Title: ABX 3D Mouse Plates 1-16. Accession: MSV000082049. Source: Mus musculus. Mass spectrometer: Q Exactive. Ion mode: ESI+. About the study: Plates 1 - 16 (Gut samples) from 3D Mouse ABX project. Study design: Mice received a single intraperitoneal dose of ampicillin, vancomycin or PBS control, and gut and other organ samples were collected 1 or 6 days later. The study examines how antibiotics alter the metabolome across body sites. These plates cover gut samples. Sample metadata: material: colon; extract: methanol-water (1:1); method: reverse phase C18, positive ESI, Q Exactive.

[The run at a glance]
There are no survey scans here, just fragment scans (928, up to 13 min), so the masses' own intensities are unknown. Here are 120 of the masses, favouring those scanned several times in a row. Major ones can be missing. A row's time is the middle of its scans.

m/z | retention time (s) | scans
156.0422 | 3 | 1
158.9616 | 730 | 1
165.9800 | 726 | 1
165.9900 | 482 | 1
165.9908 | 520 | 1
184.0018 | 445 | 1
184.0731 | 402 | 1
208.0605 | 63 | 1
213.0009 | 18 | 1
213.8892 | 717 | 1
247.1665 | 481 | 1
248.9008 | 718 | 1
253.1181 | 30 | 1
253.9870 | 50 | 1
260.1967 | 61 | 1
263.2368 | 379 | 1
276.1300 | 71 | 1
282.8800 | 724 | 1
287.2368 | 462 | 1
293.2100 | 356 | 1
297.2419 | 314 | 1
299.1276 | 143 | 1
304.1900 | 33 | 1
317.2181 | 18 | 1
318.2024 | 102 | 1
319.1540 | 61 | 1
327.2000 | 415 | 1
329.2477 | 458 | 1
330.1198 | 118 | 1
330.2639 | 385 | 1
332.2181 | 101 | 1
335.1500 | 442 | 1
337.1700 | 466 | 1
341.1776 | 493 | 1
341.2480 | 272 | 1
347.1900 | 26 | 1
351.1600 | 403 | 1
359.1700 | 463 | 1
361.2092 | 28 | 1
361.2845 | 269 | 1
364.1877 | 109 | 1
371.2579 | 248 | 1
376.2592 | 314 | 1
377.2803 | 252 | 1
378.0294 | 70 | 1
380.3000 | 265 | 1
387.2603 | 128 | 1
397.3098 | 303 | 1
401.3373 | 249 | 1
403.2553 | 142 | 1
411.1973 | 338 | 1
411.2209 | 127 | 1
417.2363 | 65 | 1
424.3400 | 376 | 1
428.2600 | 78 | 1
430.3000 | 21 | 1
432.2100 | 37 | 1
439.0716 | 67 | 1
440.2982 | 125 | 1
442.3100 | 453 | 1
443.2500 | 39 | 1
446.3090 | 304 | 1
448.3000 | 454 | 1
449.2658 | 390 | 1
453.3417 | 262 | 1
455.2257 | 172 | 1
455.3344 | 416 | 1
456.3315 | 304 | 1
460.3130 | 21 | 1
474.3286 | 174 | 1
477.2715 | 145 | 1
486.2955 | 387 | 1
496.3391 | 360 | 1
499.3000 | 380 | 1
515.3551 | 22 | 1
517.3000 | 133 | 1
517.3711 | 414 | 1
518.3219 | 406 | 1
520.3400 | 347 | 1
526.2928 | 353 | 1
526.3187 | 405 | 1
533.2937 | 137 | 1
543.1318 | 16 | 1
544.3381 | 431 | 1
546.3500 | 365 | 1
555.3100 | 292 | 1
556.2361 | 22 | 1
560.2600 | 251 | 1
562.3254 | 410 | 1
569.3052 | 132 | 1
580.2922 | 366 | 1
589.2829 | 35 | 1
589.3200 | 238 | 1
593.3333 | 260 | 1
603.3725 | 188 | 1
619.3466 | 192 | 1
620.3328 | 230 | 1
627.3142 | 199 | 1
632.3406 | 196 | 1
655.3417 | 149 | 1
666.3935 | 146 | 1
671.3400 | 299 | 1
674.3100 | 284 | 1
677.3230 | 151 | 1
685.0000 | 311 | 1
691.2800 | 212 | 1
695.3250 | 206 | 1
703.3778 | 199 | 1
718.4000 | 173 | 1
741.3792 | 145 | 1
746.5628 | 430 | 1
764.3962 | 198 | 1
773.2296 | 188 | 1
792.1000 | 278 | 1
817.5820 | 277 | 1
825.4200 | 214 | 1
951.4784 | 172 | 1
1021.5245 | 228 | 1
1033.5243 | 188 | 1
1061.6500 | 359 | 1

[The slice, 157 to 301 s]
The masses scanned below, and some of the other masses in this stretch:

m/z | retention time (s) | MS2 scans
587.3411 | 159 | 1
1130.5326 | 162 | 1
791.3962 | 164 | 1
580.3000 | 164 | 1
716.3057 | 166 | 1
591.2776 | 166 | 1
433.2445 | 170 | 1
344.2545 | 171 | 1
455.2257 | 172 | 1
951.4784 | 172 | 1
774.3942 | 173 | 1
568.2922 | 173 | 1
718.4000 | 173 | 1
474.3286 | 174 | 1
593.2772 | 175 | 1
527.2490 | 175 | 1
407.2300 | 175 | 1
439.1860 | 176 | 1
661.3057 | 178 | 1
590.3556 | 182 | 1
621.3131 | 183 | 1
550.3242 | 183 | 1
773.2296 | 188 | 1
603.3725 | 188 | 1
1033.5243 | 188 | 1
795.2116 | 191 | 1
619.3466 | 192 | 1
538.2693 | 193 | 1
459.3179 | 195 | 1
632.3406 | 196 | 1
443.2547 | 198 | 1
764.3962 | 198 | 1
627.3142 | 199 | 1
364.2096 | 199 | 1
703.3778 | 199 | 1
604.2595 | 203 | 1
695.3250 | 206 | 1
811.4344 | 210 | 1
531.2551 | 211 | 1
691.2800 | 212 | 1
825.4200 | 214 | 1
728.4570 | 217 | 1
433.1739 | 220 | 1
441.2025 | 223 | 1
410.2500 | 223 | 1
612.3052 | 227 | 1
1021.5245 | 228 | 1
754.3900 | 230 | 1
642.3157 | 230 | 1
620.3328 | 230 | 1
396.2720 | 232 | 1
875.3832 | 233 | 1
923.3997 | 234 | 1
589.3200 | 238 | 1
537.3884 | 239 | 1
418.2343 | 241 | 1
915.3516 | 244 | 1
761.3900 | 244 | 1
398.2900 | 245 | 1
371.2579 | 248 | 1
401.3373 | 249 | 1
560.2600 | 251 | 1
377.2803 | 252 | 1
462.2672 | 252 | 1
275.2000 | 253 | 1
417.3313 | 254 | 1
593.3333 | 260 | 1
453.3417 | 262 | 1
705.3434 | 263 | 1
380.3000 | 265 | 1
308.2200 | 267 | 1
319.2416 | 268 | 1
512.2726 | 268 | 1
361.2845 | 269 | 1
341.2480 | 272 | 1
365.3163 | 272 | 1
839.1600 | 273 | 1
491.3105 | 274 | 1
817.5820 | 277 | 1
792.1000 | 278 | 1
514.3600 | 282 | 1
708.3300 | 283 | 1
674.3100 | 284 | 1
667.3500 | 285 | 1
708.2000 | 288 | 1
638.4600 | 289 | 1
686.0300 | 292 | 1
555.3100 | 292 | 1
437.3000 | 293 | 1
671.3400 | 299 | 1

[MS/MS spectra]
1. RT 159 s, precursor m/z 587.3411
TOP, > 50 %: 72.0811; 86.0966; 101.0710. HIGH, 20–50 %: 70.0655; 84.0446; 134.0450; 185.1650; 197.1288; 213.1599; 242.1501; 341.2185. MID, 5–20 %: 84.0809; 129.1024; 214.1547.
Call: Ion C26H47N6O9+, likely [M+H]+ of C26H46N6O9; structure open. Estimated probability 0.93. Class: Carboxylic acids and derivatives.
Assigned peaks: 70.0655 C4H8N+; 72.0811 C4H10N+; 84.0446 C4H6NO+; 84.0809 C5H10N+; 86.0966 C5H12N+; 101.0710 C4H9N2O+; 129.1024 C6H13N2O+; 134.0450 C4H8NO4+; 185.1650 C10H21N2O+; 197.1288 C10H17N2O2+; 213.1599 C11H21N2O2+; 214.1547 C10H20N3O2+; 242.1501 C11H20N3O3+

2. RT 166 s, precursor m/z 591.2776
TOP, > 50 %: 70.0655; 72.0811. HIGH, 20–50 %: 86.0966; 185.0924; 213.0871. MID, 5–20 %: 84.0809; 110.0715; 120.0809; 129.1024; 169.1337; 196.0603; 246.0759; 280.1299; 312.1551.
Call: Ion C27H39N6O9+, likely [M+H]+ of C27H38N6O9; structure open. Estimated probability 0.95.
Assigned peaks: 70.0655 C4H8N+; 72.0811 C4H10N+; 84.0809 C5H10N+; 86.0966 C5H12N+; 110.0715 C5H8N3+; 120.0809 C8H10N+; 129.1024 C6H13N2O+; 169.1337 C9H17N2O+; 185.0924 C8H13N2O3+; 196.0603 C9H10NO4+; 213.0871 C9H13N2O4+; 246.0759 C13H12NO4+; 280.1299 C13H18N3O4+; 312.1551 C14H22N3O5+
Ranked candidates for C27H38N6O9 [M+H]+: CC(C)C(NC(=O)C1CCCN1C(=O)C(N)CC(=O)O)C(=O)NC(CC(N)=O)C(=O)NC(Cc1ccccc1)C(=O)O (in silico): 0.21; not listed: 0.79

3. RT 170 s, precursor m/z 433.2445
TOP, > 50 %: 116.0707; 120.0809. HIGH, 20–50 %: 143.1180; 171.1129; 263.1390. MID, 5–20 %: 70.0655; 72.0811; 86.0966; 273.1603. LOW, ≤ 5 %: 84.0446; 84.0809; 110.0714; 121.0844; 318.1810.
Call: Ion C22H33N4O5+, likely [M+H]+ of C22H32N4O5; structure open. Estimated probability 0.99. Class: Polypeptides.
Assigned peaks: 70.0655 C4H8N+; 72.0811 C4H10N+; 84.0809 C5H10N+; 86.0966 C5H12N+; 116.0707 C5H10NO2+; 120.0809 C8H10N+; 143.1180 C7H15N2O+; 171.1129 C8H15N2O2+; 263.1390 C14H19N2O3+ (loss of C8H14N2O2); 273.1603 C16H21N2O2+ (loss of C6H12N2O3); 318.1810 C17H24N3O3+ (loss of C5H9NO2)
Ranked candidates for C22H32N4O5 [M+H]+: CC(N)C(=O)NC(C(=O)NC(Cc1ccccc1)C(=O)N1CCCC1C(=O)O)C(C)C (in silico): 0.14; not listed: 0.86

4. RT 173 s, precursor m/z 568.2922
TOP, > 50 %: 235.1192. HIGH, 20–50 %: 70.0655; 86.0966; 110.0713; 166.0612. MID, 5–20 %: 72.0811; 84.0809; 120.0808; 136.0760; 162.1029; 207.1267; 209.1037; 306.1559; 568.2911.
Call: Ion C25H42N7O6S+, likely [M+H]+ of C25H41N7O6S; structure open. Estimated probability 0.98. Class: Polypeptides.
Assigned peaks: 70.0655 C4H8N+; 72.0811 C4H10N+; 84.0809 C5H10N+; 86.0966 C5H12N+; 110.0713 C5H8N3+; 120.0808 C8H10N+; 136.0760 C8H10NO+; 162.1029 C9H12N3+; 166.0612 C7H8N3O2+; 209.1037 C9H13N4O2+; 235.1192 C11H15N4O2+; 306.1559 C14H20N5O3+; 568.2911 C25H42N7O6S+ (precursor)
Ranked candidates for C25H41N7O6S [M+H]+: CCC(C)C(NC(=O)C(C)NC(=O)C(Cc1cnc[nH]1)NC(=O)C1CCCN1)C(=O)NC(CCSC)C(=O)O (in silico): 0.19; not listed: 0.81

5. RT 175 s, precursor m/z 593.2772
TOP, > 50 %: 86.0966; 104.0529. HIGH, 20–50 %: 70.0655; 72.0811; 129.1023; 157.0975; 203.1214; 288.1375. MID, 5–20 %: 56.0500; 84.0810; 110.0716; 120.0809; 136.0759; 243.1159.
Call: Ion C24H45N6O7S2+, likely [M+H]+ of C24H44N6O7S2; structure open. Estimated probability 0.98.
Assigned peaks: 56.0500 C3H6N+; 70.0655 C4H8N+; 72.0811 C4H10N+; 84.0810 C5H10N+; 86.0966 C5H12N+; 104.0529 C4H10NS+; 110.0716 C5H8N3+; 120.0809 C8H10N+; 129.1023 C6H13N2O+; 136.0759 C8H10NO+; 157.0975 C7H13N2O2+; 203.1214 C9H19N2OS+; 243.1159 C11H19N2O2S+

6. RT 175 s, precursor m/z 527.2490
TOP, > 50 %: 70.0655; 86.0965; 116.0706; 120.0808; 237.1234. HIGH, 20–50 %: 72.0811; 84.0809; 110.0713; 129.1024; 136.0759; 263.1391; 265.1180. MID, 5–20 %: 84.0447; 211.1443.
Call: Ion C27H35N4O7+, likely [M+H]+ of C27H34N4O7; structure open. Estimated probability 1.00.
Assigned peaks: 70.0655 C4H8N+; 72.0811 C4H10N+; 84.0447 C4H6NO+; 84.0809 C5H10N+; 86.0965 C5H12N+; 110.0713 C5H8N3+; 116.0706 C5H10NO2+; 120.0808 C8H10N+; 129.1024 C6H13N2O+; 136.0759 C8H10NO+; 211.1443 C11H19N2O2+; 237.1234 C12H17N2O3+; 263.1391 C14H19N2O3+; 265.1180 C13H17N2O4+
Ranked candidates for C27H34N4O7 [M+H]+: CC(O)C(N)C(=O)NC(Cc1ccc(O)cc1)C(=O)NC(Cc1ccccc1)C(=O)N1CCCC1C(=O)O (in silico): 0.22; not listed: 0.78

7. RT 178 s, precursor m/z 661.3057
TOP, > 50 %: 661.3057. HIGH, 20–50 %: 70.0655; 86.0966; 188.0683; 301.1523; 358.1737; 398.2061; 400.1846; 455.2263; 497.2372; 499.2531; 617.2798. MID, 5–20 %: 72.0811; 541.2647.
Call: Ion C30H46N4NaO11+, likely [M+Na]+ of C30H46N4O11; structure open. Estimated probability 0.92. Class: Carboxylic acids and derivatives.
Assigned peaks: 70.0655 C4H8N+; 72.0811 C4H10N+; 86.0966 C5H12N+; 188.0683 C9H11NNaO2+; 358.1737 C17H25N3NaO4+; 400.1846 C19H27N3NaO5+; 499.2531 C24H36N4NaO6+ (loss of C6H10O5); 661.3057 C30H46N4NaO11+ (precursor)
Ranked candidates for C30H46N4O11 [M+Na]+: CC(C)CC(NC(=O)C(NCC(=O)C(O)C(O)C(O)CO)C(C)O)C(=O)NC(Cc1ccccc1)C(=O)N1CCCC1C(=O)O (in silico): 0.09; CC(C)CC(NC(=O)C1CCCN1C(=O)C(NCC(=O)C(O)C(O)C(O)CO)C(C)O)C(=O)NC(Cc1ccccc1)C(=O)O (in silico): 0.07; not listed: 0.84

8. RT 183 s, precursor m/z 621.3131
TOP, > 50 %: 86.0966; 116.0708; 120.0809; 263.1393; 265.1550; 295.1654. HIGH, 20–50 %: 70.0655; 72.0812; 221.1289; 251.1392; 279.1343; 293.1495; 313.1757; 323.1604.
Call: Composition C30H45N4O10+; not identified further. Estimated probability 0.93. Class: Carboxylic acids and derivatives.
Assigned peaks: 70.0655 C4H8N+; 72.0812 C4H10N+; 86.0966 C5H12N+; 116.0708 C5H10NO2+; 120.0809 C8H10N+; 221.1289 C12H17N2O2+; 251.1392 C13H19N2O3+; 263.1393 C14H19N2O3+; 265.1550 C14H21N2O3+; 279.1343 C14H19N2O4+; 293.1495 C15H21N2O4+; 295.1654 C15H23N2O4+; 313.1757 C15H25N2O5+; 323.1604 C16H23N2O5+

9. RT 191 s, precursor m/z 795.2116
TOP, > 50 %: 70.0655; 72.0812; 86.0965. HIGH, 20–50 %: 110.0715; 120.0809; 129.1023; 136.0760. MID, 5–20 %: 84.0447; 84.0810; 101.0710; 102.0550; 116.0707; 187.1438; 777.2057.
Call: Low-mass fragments fit 136.0760 C8H10NO+, 129.1023 C6H13N2O+, 120.0809 C8H10N+, 116.0707 C5H10NO2+, 110.0715 C5H8N3+, 102.0550 C4H8NO2+, 101.0710 C4H9N2O+, 86.0965 C5H12N+, 84.0810 C5H10N+, 84.0447 C4H6NO+, 72.0812 C4H10N+, 70.0655 C4H8N+. Formula: undetermined. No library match.

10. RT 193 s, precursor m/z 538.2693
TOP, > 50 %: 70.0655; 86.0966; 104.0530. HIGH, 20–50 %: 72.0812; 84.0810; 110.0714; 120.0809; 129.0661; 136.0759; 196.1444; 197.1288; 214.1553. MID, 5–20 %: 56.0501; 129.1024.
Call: Ion C25H40N5O6S+, likely [M+H]+ of C25H39N5O6S; structure open. Estimated probability 0.98. Class: Polypeptides.
Assigned peaks: 56.0501 C3H6N+; 70.0655 C4H8N+; 72.0812 C4H10N+; 84.0810 C5H10N+; 86.0966 C5H12N+; 104.0530 C4H10NS+; 110.0714 C5H8N3+; 120.0809 C8H10N+; 129.0661 C5H9N2O2+; 129.1024 C6H13N2O+; 136.0759 C8H10NO+; 196.1444 C10H18N3O+; 197.1288 C10H17N2O2+; 214.1553 C10H20N3O2+
Ranked candidates for C25H39N5O6S [M+H]+: CCC(C)C(NC(=O)C(N)CCC(N)=O)C(=O)NC(CCSC)C(=O)NC(Cc1ccccc1)C(=O)O (in silico): 0.11; not listed: 0.89

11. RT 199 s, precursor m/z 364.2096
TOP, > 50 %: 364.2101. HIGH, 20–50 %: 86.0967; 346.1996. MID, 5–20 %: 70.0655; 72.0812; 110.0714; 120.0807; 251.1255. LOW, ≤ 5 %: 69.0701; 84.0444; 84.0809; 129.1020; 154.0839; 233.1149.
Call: Ion C18H31NNaO5+, likely [M+Na]+ of C18H31NO5; structure open. Estimated probability 0.98. Class: Carboxylic acids and derivatives.
Assigned peaks: 69.0701 C5H9+; 70.0655 C4H8N+; 72.0812 C4H10N+; 84.0444 C4H6NO+; 84.0809 C5H10N+; 86.0967 C5H12N+; 120.0807 C8H10N+; 154.0839 C6H13NNaO2+; 233.1149 C12H18NaO3+ (loss of C6H13NO2); 251.1255 C12H20NaO4+ (loss of C6H11NO); 346.1996 C18H29NNaO4+ (loss of H2O); 364.2101 C18H31NNaO5+ (precursor)

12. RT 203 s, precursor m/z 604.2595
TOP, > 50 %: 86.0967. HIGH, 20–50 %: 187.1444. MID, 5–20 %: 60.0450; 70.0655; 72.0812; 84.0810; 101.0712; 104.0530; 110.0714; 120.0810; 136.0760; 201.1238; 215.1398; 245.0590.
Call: Low-mass fragments fit 136.0760 C8H10NO+, 120.0810 C8H10N+, 110.0714 C5H8N3+, 101.0712 C4H9N2O+, 86.0967 C5H12N+, 84.0810 C5H10N+, 72.0812 C4H10N+, 70.0655 C4H8N+, 60.0450 C2H6NO+. Formula: undetermined. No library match.

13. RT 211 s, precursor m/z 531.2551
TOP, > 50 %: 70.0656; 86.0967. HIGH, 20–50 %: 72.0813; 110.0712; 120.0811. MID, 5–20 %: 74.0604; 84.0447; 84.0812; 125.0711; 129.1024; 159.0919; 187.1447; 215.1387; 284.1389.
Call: Composition C25H35N6O7+; not identified further. Estimated probability 0.99. Class: Polypeptides.
Assigned peaks: 70.0656 C4H8N+; 72.0813 C4H10N+; 74.0604 C3H8NO+; 84.0447 C4H6NO+; 84.0812 C5H10N+; 86.0967 C5H12N+; 110.0712 C5H8N3+; 120.0811 C8H10N+; 125.0711 C6H9N2O+; 129.1024 C6H13N2O+; 159.0919 C10H11N2+; 187.1447 C9H19N2O2+; 215.1387 C10H19N2O3+; 284.1389 C16H18N3O2+

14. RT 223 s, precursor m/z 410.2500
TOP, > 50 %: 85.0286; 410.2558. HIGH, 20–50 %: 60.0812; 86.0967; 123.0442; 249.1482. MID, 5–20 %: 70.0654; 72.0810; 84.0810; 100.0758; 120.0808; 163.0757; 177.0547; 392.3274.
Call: Low-mass fragments fit 123.0442 C7H7O2+, 120.0808 C8H10N+, 100.0758 C5H10NO+, 86.0967 C5H12N+, 85.0286 C4H5O2+, 84.0810 C5H10N+, 72.0810 C4H10N+, 70.0654 C4H8N+, 60.0812 C3H10N+. Formula: undetermined. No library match.

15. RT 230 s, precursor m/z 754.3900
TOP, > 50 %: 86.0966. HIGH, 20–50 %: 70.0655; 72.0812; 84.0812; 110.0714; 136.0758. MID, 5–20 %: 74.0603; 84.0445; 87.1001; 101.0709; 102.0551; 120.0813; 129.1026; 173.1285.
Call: Low-mass fragments fit 136.0758 C8H10NO+, 129.1026 C6H13N2O+, 120.0813 C8H10N+, 110.0714 C5H8N3+, 102.0551 C4H8NO2+, 101.0709 C4H9N2O+, 86.0966 C5H12N+, 84.0812 C5H10N+, 84.0445 C4H6NO+, 74.0603 C3H8NO+, 72.0812 C4H10N+, 70.0655 C4H8N+. Ranked ion formulas (unconfirmed): C40H56N3O11+, score 0.11. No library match.

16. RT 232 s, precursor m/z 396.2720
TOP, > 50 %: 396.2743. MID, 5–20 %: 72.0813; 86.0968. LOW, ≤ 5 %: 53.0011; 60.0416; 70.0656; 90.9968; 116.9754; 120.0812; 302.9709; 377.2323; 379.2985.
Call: Ion formula probably C22H38NO5+. Estimated probability 0.74.
Assigned peaks: 70.0656 C4H8N+; 72.0813 C4H10N+; 86.0968 C5H12N+; 120.0812 C8H10N+; 396.2743 C22H38NO5+ (precursor)

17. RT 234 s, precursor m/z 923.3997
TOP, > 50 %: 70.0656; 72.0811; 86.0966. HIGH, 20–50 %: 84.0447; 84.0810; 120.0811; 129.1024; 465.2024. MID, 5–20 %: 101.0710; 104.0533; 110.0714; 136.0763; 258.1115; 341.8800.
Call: Low-mass fragments fit 136.0763 C8H10NO+, 129.1024 C6H13N2O+, 120.0811 C8H10N+, 110.0714 C5H8N3+, 101.0710 C4H9N2O+, 86.0966 C5H12N+, 84.0810 C5H10N+, 84.0447 C4H6NO+, 72.0811 C4H10N+, 70.0656 C4H8N+. Formula: undetermined. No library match.

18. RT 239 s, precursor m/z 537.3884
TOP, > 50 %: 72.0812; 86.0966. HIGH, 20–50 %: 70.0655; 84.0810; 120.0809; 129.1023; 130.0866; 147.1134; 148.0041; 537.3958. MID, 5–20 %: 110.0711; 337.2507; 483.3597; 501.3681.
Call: Ion C30H53N2O6+, likely [M+H]+ of C30H52N2O6; structure open. Estimated probability 0.92.
Assigned peaks: 70.0655 C4H8N+; 72.0812 C4H10N+; 84.0810 C5H10N+; 86.0966 C5H12N+; 120.0809 C8H10N+; 129.1023 C6H13N2O+; 130.0866 C6H12NO2+; 147.1134 C6H15N2O2+; 483.3597 C30H47N2O3+ (loss of 3 H2O); 501.3681 C30H49N2O4+ (loss of 2 H2O); 537.3958 C30H53N2O6+ (precursor)

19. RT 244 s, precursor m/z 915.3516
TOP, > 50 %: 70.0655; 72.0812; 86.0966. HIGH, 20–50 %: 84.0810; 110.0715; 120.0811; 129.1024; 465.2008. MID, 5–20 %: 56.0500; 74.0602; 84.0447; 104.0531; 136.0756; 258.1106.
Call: Low-mass fragments fit 129.1024 C6H13N2O+, 120.0811 C8H10N+, 110.0715 C5H8N3+, 86.0966 C5H12N+, 84.0810 C5H10N+, 84.0447 C4H6NO+, 74.0602 C3H8NO+, 72.0812 C4H10N+, 70.0655 C4H8N+, 56.0500 C3H6N+. Formula: undetermined. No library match.

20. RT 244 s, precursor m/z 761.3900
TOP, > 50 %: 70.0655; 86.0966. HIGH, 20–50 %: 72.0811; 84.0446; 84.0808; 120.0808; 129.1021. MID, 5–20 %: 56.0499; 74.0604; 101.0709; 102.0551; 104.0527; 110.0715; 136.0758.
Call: Low-mass fragments fit 136.0758 C8H10NO+, 120.0808 C8H10N+, 110.0715 C5H8N3+, 102.0551 C4H8NO2+, 101.0709 C4H9N2O+, 86.0966 C5H12N+, 84.0808 C5H10N+, 84.0446 C4H6NO+, 74.0604 C3H8NO+, 72.0811 C4H10N+, 70.0655 C4H8N+, 56.0499 C3H6N+. Formula: undetermined. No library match.

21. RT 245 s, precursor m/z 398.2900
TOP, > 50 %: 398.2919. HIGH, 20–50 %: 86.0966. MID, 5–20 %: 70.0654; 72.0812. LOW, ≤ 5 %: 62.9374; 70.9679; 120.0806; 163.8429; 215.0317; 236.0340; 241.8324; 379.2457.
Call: Ion formula probably C22H40NO5+. A better scan would help confirm this. Estimated probability 0.76.
Assigned peaks: 70.0654 C4H8N+; 72.0812 C4H10N+; 86.0966 C5H12N+; 120.0806 C8H10N+; 398.2919 C22H40NO5+ (precursor)

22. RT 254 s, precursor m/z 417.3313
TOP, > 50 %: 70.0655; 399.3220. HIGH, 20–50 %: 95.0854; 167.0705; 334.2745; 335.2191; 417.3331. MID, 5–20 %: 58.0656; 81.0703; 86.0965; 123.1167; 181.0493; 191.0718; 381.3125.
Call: C22H45N2O5+ fits the precursor's mass; [M+H]+ of C22H44N2O5. Structure not assigned.
Assigned peaks: 58.0656 C3H8N+; 70.0655 C4H8N+; 81.0703 C6H9+; 86.0965 C5H12N+; 95.0854 C7H11+; 123.1167 C9H15+; 167.0705 C9H11O3+; 181.0493 C9H9O4+; 334.2745 C21H36NO2+; 381.3125 C22H41N2O3+ (loss of 2 H2O); 399.3220 C22H43N2O4+ (loss of H2O); 417.3331 C22H45N2O5+ (precursor)

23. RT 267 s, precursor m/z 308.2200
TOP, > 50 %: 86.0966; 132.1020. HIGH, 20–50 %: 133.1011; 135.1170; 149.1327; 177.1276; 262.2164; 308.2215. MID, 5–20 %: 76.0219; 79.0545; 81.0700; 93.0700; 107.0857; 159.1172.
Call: Composition C18H30NO3+; not identified further. Estimated probability 1.00. Class: Carboxylic acids and derivatives.
Assigned peaks: 79.0545 C6H7+; 81.0700 C6H9+; 86.0966 C5H12N+; 93.0700 C7H9+; 107.0857 C8H11+; 132.1020 C6H14NO2+ (loss of C12H16O); 133.1011 C10H13+ (loss of C8H17NO3); 135.1170 C10H15+ (loss of C8H15NO3); 149.1327 C11H17+ (loss of C7H13NO3); 159.1172 C12H15+ (loss of C6H15NO3); 177.1276 C12H17O+ (loss of C6H13NO2); 262.2164 C17H28NO+ (loss of CH2O2); 308.2215 C18H30NO3+ (precursor)
Ranked candidates for C18H31NO4 [M+H-H2O]+: N-[[3-Hydroxy-2-(2-pentenyl)cyclopentyl]acetyl]isoleucine, CCC=CCC1C(O)CCC1CC(=O)NC(C(=O)O)C(C)CC: 0.20; not listed: 0.80

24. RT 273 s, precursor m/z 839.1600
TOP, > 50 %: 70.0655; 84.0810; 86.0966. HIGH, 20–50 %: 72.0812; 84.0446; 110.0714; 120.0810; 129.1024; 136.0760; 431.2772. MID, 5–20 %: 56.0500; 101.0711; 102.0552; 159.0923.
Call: Low-mass fragments fit 159.0923 C10H11N2+, 136.0760 C8H10NO+, 129.1024 C6H13N2O+, 120.0810 C8H10N+, 110.0714 C5H8N3+, 102.0552 C4H8NO2+, 101.0711 C4H9N2O+, 86.0966 C5H12N+, 84.0810 C5H10N+, 84.0446 C4H6NO+, 72.0812 C4H10N+, 70.0655 C4H8N+, 56.0500 C3H6N+. Formula: undetermined. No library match.

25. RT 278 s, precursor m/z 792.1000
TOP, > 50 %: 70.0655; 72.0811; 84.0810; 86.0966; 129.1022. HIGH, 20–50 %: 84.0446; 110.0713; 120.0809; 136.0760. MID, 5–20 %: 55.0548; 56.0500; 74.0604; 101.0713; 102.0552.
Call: Low-mass fragments fit 136.0760 C8H10NO+, 129.1022 C6H13N2O+, 120.0809 C8H10N+, 110.0713 C5H8N3+, 102.0552 C4H8NO2+, 101.0713 C4H9N2O+, 86.0966 C5H12N+, 84.0810 C5H10N+, 84.0446 C4H6NO+, 74.0604 C3H8NO+, 72.0811 C4H10N+, 70.0655 C4H8N+, 56.0500 C3H6N+, 55.0548 C4H7+. Formula: undetermined. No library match.

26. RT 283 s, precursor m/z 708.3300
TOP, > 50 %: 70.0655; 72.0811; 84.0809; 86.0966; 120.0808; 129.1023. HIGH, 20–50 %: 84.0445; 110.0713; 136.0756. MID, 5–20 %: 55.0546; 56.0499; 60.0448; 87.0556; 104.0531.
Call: Low-mass fragments fit 129.1023 C6H13N2O+, 120.0808 C8H10N+, 110.0713 C5H8N3+, 87.0556 C3H7N2O+, 86.0966 C5H12N+, 84.0809 C5H10N+, 84.0445 C4H6NO+, 72.0811 C4H10N+, 70.0655 C4H8N+, 60.0448 C2H6NO+, 56.0499 C3H6N+, 55.0546 C4H7+. Formula: undetermined. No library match.

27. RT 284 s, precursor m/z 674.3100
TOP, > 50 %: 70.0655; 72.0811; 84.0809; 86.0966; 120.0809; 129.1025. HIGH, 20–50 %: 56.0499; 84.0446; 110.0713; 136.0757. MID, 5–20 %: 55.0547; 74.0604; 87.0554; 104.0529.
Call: Low-mass fragments fit 136.0757 C8H10NO+, 129.1025 C6H13N2O+, 120.0809 C8H10N+, 110.0713 C5H8N3+, 87.0554 C3H7N2O+, 86.0966 C5H12N+, 84.0809 C5H10N+, 84.0446 C4H6NO+, 74.0604 C3H8NO+, 72.0811 C4H10N+, 70.0655 C4H8N+, 56.0499 C3H6N+, 55.0547 C4H7+. Ranked ion formulas (unconfirmed): C38H48N3O4S2+, score 0.12. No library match.

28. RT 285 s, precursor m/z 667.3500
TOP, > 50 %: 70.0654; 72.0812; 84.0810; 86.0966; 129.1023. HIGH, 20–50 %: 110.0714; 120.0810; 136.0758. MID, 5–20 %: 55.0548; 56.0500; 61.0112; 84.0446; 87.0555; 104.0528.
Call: Low-mass fragments fit 136.0758 C8H10NO+, 129.1023 C6H13N2O+, 120.0810 C8H10N+, 110.0714 C5H8N3+, 87.0555 C3H7N2O+, 86.0966 C5H12N+, 84.0810 C5H10N+, 84.0446 C4H6NO+, 72.0812 C4H10N+, 70.0654 C4H8N+, 56.0500 C3H6N+, 55.0548 C4H7+. Formula: undetermined. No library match.

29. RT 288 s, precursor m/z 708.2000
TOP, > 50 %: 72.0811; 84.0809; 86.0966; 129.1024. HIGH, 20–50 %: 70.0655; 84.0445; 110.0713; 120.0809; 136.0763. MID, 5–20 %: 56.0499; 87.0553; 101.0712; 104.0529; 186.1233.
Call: Low-mass fragments fit 136.0763 C8H10NO+, 129.1024 C6H13N2O+, 120.0809 C8H10N+, 110.0713 C5H8N3+, 101.0712 C4H9N2O+, 87.0553 C3H7N2O+, 86.0966 C5H12N+, 84.0809 C5H10N+, 84.0445 C4H6NO+, 72.0811 C4H10N+, 70.0655 C4H8N+, 56.0499 C3H6N+. Formula: undetermined. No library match.

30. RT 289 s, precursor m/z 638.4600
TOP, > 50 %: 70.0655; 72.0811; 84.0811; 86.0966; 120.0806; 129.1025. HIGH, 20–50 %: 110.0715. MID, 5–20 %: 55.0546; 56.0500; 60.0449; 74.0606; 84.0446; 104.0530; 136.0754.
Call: Low-mass fragments fit 129.1025 C6H13N2O+, 120.0806 C8H10N+, 110.0715 C5H8N3+, 86.0966 C5H12N+, 84.0811 C5H10N+, 84.0446 C4H6NO+, 74.0606 C3H8NO+, 72.0811 C4H10N+, 70.0655 C4H8N+, 60.0449 C2H6NO+, 56.0500 C3H6N+, 55.0546 C4H7+. Formula: undetermined. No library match.

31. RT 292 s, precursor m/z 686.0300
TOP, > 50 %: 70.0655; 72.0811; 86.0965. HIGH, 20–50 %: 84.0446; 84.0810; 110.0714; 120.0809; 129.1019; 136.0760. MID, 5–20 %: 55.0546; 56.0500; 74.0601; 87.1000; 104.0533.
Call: Low-mass fragments fit 136.0760 C8H10NO+, 120.0809 C8H10N+, 110.0714 C5H8N3+, 86.0965 C5H12N+, 84.0810 C5H10N+, 84.0446 C4H6NO+, 74.0601 C3H8NO+, 72.0811 C4H10N+, 70.0655 C4H8N+, 56.0500 C3H6N+, 55.0546 C4H7+. Ranked ion formulas (unconfirmed): C17H26N3O20P2S+, score 0.25. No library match.

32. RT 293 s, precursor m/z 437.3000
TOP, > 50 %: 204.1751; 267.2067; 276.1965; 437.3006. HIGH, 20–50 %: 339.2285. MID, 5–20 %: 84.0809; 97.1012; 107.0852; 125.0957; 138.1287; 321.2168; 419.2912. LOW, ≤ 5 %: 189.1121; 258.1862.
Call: Composition C24H41N2O5+; not identified further. Estimated probability 0.93.
Assigned peaks: 84.0809 C5H10N+; 97.1012 C7H13+; 107.0852 C8H11+; 125.0957 C8H13O+; 138.1287 C9H16N+; 189.1121 C9H17O4+; 204.1751 C14H22N+; 258.1862 C17H24NO+ (loss of C7H17NO4); 267.2067 C15H27N2O2+ (loss of C9H14O3); 276.1965 C17H26NO2+ (loss of C7H15NO3); 321.2168 C18H29N2O3+ (loss of C6H12O2); 339.2285 C18H31N2O4+ (loss of C6H10O); 419.2912 C24H39N2O4+ (loss of H2O); 437.3006 C24H41N2O5+ (precursor)

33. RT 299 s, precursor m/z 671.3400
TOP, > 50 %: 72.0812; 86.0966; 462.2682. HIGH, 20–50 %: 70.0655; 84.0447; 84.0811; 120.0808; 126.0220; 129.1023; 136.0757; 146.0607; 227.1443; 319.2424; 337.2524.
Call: Low-mass fragments fit 136.0757 C8H10NO+, 129.1023 C6H13N2O+, 120.0808 C8H10N+, 86.0966 C5H12N+, 84.0811 C5H10N+, 84.0447 C4H6NO+, 72.0812 C4H10N+, 70.0655 C4H8N+. Formula: undetermined. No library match.

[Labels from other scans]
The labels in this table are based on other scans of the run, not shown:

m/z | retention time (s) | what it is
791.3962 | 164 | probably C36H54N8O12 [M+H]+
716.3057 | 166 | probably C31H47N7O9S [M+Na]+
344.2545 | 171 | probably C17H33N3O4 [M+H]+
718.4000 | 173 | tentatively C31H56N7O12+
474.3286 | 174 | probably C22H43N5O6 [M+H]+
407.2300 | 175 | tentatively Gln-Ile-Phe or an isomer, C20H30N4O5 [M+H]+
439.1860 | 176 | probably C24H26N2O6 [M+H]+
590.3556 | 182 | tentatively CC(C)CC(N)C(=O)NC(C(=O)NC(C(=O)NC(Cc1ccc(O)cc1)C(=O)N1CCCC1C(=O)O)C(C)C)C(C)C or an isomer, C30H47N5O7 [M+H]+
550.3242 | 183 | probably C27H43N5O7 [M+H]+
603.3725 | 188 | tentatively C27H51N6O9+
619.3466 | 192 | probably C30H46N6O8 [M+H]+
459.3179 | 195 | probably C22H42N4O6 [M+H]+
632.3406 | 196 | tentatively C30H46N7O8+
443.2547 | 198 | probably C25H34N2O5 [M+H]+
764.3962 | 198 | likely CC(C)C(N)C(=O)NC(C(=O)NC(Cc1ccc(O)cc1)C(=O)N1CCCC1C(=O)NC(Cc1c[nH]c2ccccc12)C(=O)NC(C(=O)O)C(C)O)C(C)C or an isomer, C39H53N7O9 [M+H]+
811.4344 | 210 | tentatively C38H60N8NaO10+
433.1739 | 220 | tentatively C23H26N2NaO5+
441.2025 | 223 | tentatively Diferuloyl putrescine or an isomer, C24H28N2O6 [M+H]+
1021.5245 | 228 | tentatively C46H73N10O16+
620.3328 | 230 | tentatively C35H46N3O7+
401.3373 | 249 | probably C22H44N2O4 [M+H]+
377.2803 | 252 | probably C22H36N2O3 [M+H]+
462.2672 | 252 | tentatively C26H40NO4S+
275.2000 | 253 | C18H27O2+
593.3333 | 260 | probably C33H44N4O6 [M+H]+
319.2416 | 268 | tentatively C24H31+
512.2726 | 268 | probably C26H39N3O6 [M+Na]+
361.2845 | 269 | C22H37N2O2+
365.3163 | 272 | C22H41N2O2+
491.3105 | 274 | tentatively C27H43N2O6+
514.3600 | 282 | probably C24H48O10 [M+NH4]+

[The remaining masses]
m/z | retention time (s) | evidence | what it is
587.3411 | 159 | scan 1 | probably C26H46N6O9 [M+H]+
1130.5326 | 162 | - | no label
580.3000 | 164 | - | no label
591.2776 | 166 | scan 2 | probably C27H38N6O9 [M+H]+
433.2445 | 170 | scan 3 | probably C22H32N4O5 [M+H]+
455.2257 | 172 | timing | probably [M+Na]+ of the molecule that gives 433.2445 (C22H32N4O5)
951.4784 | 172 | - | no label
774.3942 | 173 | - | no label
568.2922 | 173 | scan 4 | probably C25H41N7O6S [M+H]+
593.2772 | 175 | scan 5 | probably C24H44N6O7S2 [M+H]+
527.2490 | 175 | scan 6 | probably C27H34N4O7 [M+H]+
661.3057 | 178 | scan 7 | probably C30H46N4O11 [M+Na]+
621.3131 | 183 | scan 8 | C30H45N4O10+
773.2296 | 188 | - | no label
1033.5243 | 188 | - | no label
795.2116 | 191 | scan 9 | no label
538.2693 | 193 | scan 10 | probably C25H39N5O6S [M+H]+
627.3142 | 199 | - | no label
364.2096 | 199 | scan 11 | probably C18H31NO5 [M+Na]+
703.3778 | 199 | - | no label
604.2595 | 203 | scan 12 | no label
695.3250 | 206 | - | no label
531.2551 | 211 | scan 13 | C25H35N6O7+
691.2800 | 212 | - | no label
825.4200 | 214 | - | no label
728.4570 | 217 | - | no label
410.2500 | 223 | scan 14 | no label
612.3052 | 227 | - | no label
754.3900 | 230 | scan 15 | no label
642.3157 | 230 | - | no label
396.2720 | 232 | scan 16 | tentatively C22H38NO5+
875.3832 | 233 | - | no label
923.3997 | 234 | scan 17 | no label
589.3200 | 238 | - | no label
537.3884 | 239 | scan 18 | probably C30H52N2O6 [M+H]+
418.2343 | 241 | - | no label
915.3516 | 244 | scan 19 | no label
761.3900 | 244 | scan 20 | no label
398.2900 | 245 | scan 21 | tentatively C22H40NO5+
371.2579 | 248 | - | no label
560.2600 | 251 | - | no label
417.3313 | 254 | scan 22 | probably C22H44N2O5 [M+H]+
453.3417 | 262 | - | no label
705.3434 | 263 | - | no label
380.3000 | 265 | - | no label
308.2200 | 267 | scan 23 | C18H30NO3+
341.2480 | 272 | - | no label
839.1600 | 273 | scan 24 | no label
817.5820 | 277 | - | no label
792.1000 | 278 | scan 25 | no label
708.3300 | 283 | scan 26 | no label
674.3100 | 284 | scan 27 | no label
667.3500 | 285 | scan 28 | no label
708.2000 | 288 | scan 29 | no label
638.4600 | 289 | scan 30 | no label
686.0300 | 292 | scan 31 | no label
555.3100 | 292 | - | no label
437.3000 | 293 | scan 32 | C24H41N2O5+
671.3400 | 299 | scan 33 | no label

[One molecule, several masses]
- At 170 s, 2 masses probably come from one molecule, C22H32N4O5: 433.2445 [M+H]+ and 455.2257 [M+Na]+.